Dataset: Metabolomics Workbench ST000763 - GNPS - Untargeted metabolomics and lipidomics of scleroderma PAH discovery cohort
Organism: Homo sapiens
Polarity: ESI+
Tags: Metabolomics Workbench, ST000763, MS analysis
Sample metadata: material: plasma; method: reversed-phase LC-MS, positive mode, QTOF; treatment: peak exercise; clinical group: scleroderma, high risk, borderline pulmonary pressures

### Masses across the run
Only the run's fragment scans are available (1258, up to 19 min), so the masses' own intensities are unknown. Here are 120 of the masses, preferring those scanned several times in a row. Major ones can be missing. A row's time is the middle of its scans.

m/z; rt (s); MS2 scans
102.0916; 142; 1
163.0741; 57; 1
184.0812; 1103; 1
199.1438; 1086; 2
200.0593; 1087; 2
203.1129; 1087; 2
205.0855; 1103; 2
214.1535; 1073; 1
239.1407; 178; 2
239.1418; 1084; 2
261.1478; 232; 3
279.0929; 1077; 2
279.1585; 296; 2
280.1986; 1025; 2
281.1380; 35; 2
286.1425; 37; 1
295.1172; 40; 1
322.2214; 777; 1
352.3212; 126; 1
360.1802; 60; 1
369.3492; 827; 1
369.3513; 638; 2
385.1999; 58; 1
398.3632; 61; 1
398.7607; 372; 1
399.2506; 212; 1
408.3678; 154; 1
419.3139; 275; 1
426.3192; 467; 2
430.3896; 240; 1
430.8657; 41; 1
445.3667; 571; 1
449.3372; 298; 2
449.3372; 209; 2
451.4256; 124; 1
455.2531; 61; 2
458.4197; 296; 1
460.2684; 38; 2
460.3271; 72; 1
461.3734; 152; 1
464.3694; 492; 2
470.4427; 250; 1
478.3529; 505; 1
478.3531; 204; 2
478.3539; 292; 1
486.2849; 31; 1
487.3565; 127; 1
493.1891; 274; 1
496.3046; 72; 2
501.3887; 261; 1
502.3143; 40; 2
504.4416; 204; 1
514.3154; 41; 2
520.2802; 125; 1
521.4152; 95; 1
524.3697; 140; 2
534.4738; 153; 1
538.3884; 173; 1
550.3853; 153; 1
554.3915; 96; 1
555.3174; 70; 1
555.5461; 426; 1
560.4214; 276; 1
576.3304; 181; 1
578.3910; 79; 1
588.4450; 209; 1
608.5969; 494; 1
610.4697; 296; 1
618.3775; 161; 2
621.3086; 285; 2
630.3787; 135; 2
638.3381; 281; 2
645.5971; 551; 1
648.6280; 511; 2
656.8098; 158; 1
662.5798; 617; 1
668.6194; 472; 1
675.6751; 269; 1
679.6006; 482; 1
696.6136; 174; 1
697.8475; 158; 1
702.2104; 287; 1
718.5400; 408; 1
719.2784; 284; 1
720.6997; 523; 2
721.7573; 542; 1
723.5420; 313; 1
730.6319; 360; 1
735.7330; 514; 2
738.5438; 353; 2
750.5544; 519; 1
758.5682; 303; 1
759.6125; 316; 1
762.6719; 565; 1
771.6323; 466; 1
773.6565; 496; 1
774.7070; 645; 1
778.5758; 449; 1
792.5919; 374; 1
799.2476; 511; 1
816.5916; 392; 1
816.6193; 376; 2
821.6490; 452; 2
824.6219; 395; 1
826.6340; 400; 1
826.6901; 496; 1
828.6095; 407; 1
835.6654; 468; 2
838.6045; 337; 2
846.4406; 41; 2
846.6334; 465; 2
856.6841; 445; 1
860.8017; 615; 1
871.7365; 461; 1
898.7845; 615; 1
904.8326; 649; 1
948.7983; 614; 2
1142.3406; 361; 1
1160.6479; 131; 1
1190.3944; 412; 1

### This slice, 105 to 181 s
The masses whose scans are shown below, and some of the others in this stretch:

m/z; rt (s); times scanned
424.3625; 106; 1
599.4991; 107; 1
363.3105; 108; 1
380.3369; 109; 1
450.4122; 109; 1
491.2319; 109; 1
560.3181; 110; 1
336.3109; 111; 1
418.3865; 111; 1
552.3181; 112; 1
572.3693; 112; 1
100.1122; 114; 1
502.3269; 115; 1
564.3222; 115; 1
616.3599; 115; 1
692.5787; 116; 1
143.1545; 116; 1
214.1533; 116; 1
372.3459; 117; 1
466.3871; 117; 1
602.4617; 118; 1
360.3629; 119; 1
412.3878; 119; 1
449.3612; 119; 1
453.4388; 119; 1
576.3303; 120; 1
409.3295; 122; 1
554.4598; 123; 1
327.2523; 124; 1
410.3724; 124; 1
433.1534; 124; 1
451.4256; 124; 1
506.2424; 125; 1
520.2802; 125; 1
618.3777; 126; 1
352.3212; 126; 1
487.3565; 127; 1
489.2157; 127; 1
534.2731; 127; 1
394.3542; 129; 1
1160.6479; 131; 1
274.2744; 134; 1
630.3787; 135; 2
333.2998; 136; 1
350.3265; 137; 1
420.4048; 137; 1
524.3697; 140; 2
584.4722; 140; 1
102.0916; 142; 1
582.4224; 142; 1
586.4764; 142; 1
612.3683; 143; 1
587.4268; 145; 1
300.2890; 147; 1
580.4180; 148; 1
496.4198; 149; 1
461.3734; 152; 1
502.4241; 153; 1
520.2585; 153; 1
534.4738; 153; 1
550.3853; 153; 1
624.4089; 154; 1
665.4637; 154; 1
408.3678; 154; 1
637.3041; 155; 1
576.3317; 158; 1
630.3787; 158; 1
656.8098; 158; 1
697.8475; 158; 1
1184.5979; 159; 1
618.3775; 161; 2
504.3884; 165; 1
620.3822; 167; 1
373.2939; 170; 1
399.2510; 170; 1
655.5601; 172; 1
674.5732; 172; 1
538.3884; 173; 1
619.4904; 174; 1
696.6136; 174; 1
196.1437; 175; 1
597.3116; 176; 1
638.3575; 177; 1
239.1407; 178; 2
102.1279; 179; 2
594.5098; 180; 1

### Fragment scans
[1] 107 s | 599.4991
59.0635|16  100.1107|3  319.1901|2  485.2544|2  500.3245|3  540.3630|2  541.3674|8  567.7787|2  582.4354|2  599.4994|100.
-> Tentative composition C34H67N2O6+. This ion alone may not settle the call.

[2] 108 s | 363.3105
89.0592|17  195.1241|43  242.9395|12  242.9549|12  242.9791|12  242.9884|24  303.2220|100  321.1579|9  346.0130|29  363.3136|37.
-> Tentative composition C20H43O5+. A better scan would help confirm this.

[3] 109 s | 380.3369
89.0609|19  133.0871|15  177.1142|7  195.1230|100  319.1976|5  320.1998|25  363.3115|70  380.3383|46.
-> [M+NH4]+ of C20H42O5; probably 3,6,9,12-Tetraoxatetracosan-1-ol, CCCCCCCCCCCCOCCOCCOCCOCCO or a near isomer. Confidence 0.78.
Peaks: m/z 380.3383 precursor; m/z 363.3115 C20H43O5+ (loss of NH3); m/z 195.1230 C8H19O5+

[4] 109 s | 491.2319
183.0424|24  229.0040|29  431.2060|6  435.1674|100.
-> Tentative composition C23H41O7P2+.

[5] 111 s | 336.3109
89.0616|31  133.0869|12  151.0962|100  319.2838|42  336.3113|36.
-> [M+NH4]+ of C18H38O4; probably Triethylene Glycol Monododecyl Ether, CCCCCCCCCCCCOCCOCCOCCO or a near isomer. Confidence 0.70.
Peaks: m/z 336.3113 precursor; m/z 319.2838 C18H39O4+ (loss of NH3); m/z 151.0962 C6H15O4+

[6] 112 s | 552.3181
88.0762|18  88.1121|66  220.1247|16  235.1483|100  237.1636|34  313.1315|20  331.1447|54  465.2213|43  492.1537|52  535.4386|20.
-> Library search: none. No formula scored well. By mass alone: 88.1121 C5H14N+, 88.0762 C4H10NO+.

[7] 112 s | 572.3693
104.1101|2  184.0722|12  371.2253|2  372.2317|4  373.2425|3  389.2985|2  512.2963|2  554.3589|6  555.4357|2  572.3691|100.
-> C30H55NO7P+; most likely C30H54NO7P as [M+H]+. No structure assigned. Confidence 0.76. Class: Glycerophospholipids. A better scan would help confirm this.
Peaks: m/z 572.3691 precursor; m/z 554.3589 C30H53NO6P+ (loss of H2O); m/z 372.2317 C19H35NO4P+; m/z 371.2253 C19H34NO4P+•

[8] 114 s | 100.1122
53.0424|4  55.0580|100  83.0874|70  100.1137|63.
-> Ion formula C6H14N+; adduct and structure open.

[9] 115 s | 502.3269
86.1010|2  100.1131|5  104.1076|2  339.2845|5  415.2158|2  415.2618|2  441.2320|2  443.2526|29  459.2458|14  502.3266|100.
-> Likely the lipid LPC O-16:1 (C24H50NO6P, [M+Na]+). Confidence 0.81.
Peaks: m/z 502.3266 precursor; m/z 443.2526 C21H41NaO6P+ (loss of C3H9N); m/z 104.1076 C5H14NO+; m/z 100.1131 C6H14N+

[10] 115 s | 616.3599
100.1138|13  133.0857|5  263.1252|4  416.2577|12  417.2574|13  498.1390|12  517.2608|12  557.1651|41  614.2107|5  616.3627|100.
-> Tentative composition C29H56NNaO9P+. This ion alone may not settle the call.

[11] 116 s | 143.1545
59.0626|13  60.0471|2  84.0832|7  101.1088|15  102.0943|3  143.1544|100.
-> Tentative composition C8H19N2+. A better scan would help confirm this.

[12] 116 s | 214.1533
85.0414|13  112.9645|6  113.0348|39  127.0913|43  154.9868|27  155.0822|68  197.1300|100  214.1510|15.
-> Tentative composition C10H20N3O2+. Confidence 0.74.
Peaks: m/z 197.1300 C10H17N2O2+ (loss of NH3); m/z 155.0822 C7H11N2O2+ (loss of C3H9N); m/z 113.0348 C4H5N2O2+

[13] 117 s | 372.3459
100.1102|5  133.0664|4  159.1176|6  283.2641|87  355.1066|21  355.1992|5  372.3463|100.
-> Ion formula C22H46NO3+; adduct and structure open. A better scan would help confirm this. Confidence 0.94.
Structure candidates for C22H46NO3 [M]+, most likely first: 2-hexadecanoyloxyethyl-(2-hydroxyethyl)-dimethylazanium, CCCCCCCCCCCCCCCC(=O)OCC[N+](C)(C)CCO 0.29; none of these 0.71
Peaks: m/z 372.3463 precursor; m/z 283.2641 C18H35O2+ (loss of C4H11NO); m/z 159.1176 C12H15+

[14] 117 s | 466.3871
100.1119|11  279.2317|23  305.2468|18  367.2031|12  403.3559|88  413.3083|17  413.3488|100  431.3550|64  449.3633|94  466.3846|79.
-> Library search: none. Formula candidates: C28H52NO4+ 0.78. If C28H52NO4+: assigned product ions: 449.3633 C28H49O4+, 431.3550 C28H47O3+, 403.3559 C27H47O2+, 305.2468 C20H33O2+, 279.2317 C18H31O2+. Losses from the precursor: NH3 to 449.3633.

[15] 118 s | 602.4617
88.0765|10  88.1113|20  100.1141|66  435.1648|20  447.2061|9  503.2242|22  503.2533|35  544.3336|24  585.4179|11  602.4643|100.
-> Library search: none. No formula scored well. By mass alone: 88.1113 C5H14N+, 88.0765 C4H10NO+.

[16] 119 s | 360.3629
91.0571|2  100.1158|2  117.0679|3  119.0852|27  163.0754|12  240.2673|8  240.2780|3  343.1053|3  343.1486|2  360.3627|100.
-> Ion formula C25H46N+; adduct and structure open. A better scan would help confirm this.

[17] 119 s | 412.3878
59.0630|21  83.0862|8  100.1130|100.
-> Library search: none. Formula candidates: C24H50N3O2+ 0.18. By mass alone: 100.1130 C6H14N+, 83.0862 C6H11+.

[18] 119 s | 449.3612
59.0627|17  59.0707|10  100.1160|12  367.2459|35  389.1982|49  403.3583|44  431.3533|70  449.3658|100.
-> Tentative composition C28H49O4+.

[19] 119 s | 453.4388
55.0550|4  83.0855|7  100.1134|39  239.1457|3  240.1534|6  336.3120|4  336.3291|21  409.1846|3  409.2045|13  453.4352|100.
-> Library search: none. No formula scored well. By mass alone: 100.1134 C6H14N+, 83.0855 C6H11+, 55.0550 C4H7+.

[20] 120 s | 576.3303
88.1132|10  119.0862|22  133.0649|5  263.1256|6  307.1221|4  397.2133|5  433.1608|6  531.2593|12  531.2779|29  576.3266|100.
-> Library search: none. No formula scored well. By mass alone: 119.0862 C9H11+, 88.1132 C5H14N+.

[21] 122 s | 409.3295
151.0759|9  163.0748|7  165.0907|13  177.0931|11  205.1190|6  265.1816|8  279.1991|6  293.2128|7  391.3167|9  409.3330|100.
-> Tentative composition C25H45O4+. A better scan would help confirm this.

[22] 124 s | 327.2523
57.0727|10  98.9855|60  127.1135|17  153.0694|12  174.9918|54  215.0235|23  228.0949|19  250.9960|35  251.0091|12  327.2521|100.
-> Tentative composition C19H35O4+. This spectrum alone may not be enough to confirm it.

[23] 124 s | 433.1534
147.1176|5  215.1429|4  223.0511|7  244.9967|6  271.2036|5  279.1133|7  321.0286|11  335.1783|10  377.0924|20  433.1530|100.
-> C24H27NaO4P+; most likely C24H27O4P as [M+Na]+. No structure assigned. This ion alone may not settle the call. Confidence 0.83.
Peaks: m/z 433.1530 precursor; m/z 377.0924 C20H19NaO4P+ (loss of C4H8); m/z 321.0286 C16H11NaO4P+; m/z 244.9967 C10H7NaO4P+; m/z 215.1429 C15H19O+; m/z 147.1176 C11H15+

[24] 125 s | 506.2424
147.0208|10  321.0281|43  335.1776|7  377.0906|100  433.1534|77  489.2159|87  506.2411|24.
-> C23H42NO7P2+; most likely C23H38O7P2 as [M+NH4]+. No structure assigned. Confidence 0.81.
Structure candidates for C23H38O7P2 [M+NH4]+, most likely first: CC(C)(C)c1cc(C(C)(C)C)c(OP2OCC3(CO2)COP(=O)(O)OC3)c(C(C)(C)C)c1 (in silico) 0.18; none of these 0.82
Peaks: m/z 506.2411 precursor; m/z 489.2159 C23H39O7P2+ (loss of NH3); m/z 433.1534 C19H31O7P2+ (loss of C4H11N); m/z 377.0906 C15H23O7P2+; m/z 321.0281 C11H15O7P2+; m/z 147.0208 C5H8O3P+

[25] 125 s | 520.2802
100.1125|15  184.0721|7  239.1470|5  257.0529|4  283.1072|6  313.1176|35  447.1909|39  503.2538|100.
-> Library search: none. Formula candidates: C30H38N3O5+ 0.68. If C30H38N3O5+: fragment formulas: 503.2538 C30H35N2O5+, 447.1909 C26H27N2O5+, 313.1176 C17H17N2O4+, 283.1072 C16H15N2O3+, 100.1125 C6H14N+. Losses from the precursor: NH3 to 503.2538.

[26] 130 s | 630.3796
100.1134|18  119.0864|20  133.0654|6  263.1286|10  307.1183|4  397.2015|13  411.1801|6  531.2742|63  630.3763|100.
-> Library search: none. Formula candidates: C39H52NO6+ 0.14. By mass alone: 119.0864 C9H11+.

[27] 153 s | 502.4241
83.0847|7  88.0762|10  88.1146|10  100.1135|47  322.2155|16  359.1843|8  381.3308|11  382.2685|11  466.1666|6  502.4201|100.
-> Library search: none. No formula scored well. By mass alone: 88.0762 C4H10NO+, 83.0847 C6H11+.

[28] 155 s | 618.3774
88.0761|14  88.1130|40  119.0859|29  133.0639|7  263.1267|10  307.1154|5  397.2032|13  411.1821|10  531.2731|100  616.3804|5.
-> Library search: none. No formula scored well. By mass alone: 119.0859 C9H11+, 88.1130 C5H14N+, 88.0761 C4H10NO+.

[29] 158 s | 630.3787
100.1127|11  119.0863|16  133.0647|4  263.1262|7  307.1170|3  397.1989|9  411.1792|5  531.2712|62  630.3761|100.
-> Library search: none. No formula scored well. By mass alone: 119.0863 C9H11+, 100.1127 C6H14N+.

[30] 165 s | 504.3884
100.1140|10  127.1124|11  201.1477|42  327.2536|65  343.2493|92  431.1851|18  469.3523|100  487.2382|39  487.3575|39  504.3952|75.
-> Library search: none. Formula candidates: C27H54NO7+ 0.47. Losses from the precursor: H2O + NH3 to 469.3523. By mass alone: 127.1124 C8H15O+.

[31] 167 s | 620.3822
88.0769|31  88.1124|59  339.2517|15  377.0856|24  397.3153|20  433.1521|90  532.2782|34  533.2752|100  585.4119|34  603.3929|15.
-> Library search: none. No formula scored well. By mass alone: 88.1124 C5H14N+, 88.0769 C4H10NO+.

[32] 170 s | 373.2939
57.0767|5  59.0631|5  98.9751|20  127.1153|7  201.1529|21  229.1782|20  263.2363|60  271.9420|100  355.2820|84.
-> Tentative composition C21H41O5+. This ion alone may not settle the call.

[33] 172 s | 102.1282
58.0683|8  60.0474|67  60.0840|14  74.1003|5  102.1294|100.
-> Tentative composition C6H16N+.

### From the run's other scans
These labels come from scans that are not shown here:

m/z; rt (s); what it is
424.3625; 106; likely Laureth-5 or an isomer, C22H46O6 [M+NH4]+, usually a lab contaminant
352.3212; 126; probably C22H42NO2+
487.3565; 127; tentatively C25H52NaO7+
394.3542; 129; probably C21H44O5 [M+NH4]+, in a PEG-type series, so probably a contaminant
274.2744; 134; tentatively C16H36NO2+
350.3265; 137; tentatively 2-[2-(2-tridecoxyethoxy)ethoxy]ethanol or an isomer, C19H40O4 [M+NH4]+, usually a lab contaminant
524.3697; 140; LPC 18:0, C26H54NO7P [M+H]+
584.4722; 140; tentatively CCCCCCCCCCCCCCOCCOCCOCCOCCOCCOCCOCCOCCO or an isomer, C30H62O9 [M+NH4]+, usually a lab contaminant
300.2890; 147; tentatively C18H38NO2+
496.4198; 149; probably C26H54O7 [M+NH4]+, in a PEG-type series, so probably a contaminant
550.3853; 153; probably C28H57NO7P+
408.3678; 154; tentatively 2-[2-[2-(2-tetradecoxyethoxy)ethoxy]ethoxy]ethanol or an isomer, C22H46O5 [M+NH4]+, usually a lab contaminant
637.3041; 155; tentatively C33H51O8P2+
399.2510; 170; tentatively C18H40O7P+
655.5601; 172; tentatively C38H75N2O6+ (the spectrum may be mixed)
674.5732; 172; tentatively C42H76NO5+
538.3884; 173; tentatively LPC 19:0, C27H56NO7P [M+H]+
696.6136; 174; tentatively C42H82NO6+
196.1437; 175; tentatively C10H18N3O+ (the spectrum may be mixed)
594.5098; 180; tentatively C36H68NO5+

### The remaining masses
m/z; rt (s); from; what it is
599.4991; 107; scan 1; tentatively C34H67N2O6+
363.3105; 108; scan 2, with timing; probably [M+H]+ of the molecule that gives 380.3369 (likely 3,6,9,12-Tetraoxatetracosan-1-ol or an isomer), usually a lab contaminant
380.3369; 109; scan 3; likely 3,6,9,12-Tetraoxatetracosan-1-ol or an isomer, C20H42O5 [M+NH4]+, usually a lab contaminant
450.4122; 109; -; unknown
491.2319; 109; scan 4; tentatively C23H41O7P2+
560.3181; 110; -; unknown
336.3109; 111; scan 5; likely Triethylene Glycol Monododecyl Ether or an isomer, C18H38O4 [M+NH4]+, usually a lab contaminant
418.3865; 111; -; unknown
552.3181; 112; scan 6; unknown
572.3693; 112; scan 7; probably C30H54NO7P [M+H]+
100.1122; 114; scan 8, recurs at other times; probably C6H14N+ (perhaps background, or a peak's tail)
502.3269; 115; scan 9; likely LPC O-16:1, C24H50NO6P [M+Na]+
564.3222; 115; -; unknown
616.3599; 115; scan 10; tentatively C29H56NNaO9P+
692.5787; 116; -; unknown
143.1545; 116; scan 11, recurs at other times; tentatively C8H19N2+ (perhaps background, or a peak's tail)
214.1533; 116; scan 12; tentatively C10H20N3O2+
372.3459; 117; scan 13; probably C22H46NO3+
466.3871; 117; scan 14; unknown
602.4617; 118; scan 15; unknown
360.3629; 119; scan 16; probably C25H46N+
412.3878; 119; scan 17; unknown
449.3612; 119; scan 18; tentatively C28H49O4+
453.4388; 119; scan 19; unknown
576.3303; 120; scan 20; unknown
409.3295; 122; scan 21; tentatively C25H45O4+
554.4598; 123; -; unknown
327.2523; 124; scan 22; tentatively C19H35O4+
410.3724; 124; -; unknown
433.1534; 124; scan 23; probably C24H27O4P [M+Na]+
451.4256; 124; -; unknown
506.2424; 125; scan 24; probably C23H38O7P2 [M+NH4]+
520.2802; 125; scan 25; unknown
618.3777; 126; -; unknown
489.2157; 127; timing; probably [M+H]+ of the molecule that gives 506.2424 (C23H38O7P2)
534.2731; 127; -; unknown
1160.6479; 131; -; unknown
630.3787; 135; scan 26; unknown
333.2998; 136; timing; probably [M+H]+ of the molecule that gives 350.3265 (tentatively 2-[2-(2-tridecoxyethoxy)ethoxy]ethanol or an isomer), usually a lab contaminant
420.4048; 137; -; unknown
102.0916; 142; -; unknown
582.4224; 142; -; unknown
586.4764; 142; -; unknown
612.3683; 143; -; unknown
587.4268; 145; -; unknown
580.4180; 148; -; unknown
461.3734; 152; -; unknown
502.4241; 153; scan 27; unknown
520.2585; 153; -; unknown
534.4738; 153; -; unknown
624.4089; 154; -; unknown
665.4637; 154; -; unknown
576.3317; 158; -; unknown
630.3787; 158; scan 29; unknown
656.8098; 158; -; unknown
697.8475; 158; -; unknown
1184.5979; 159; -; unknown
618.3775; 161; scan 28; unknown
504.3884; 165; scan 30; unknown
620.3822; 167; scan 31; unknown
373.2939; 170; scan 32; tentatively C21H41O5+
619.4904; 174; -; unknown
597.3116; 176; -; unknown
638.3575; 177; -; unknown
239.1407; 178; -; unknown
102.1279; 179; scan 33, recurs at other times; tentatively C6H16N+ (perhaps background, or a peak's tail)

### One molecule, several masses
- At 109 s, 2 masses probably come from one molecule, likely 3,6,9,12-Tetraoxatetracosan-1-ol or an isomer (C20H42O5), usually a lab contaminant: 380.3369 [M+NH4]+ and 363.3105 [M+H]+.
- At 125 s, 2 masses probably come from one molecule, C23H38O7P2: 506.2424 [M+NH4]+ and 489.2157 [M+H]+.
- At 137 s, 2 masses probably come from one molecule, tentatively 2-[2-(2-tridecoxyethoxy)ethoxy]ethanol or an isomer (C19H40O4), usually a lab contaminant: 350.3265 [M+NH4]+ and 333.2998 [M+H]+.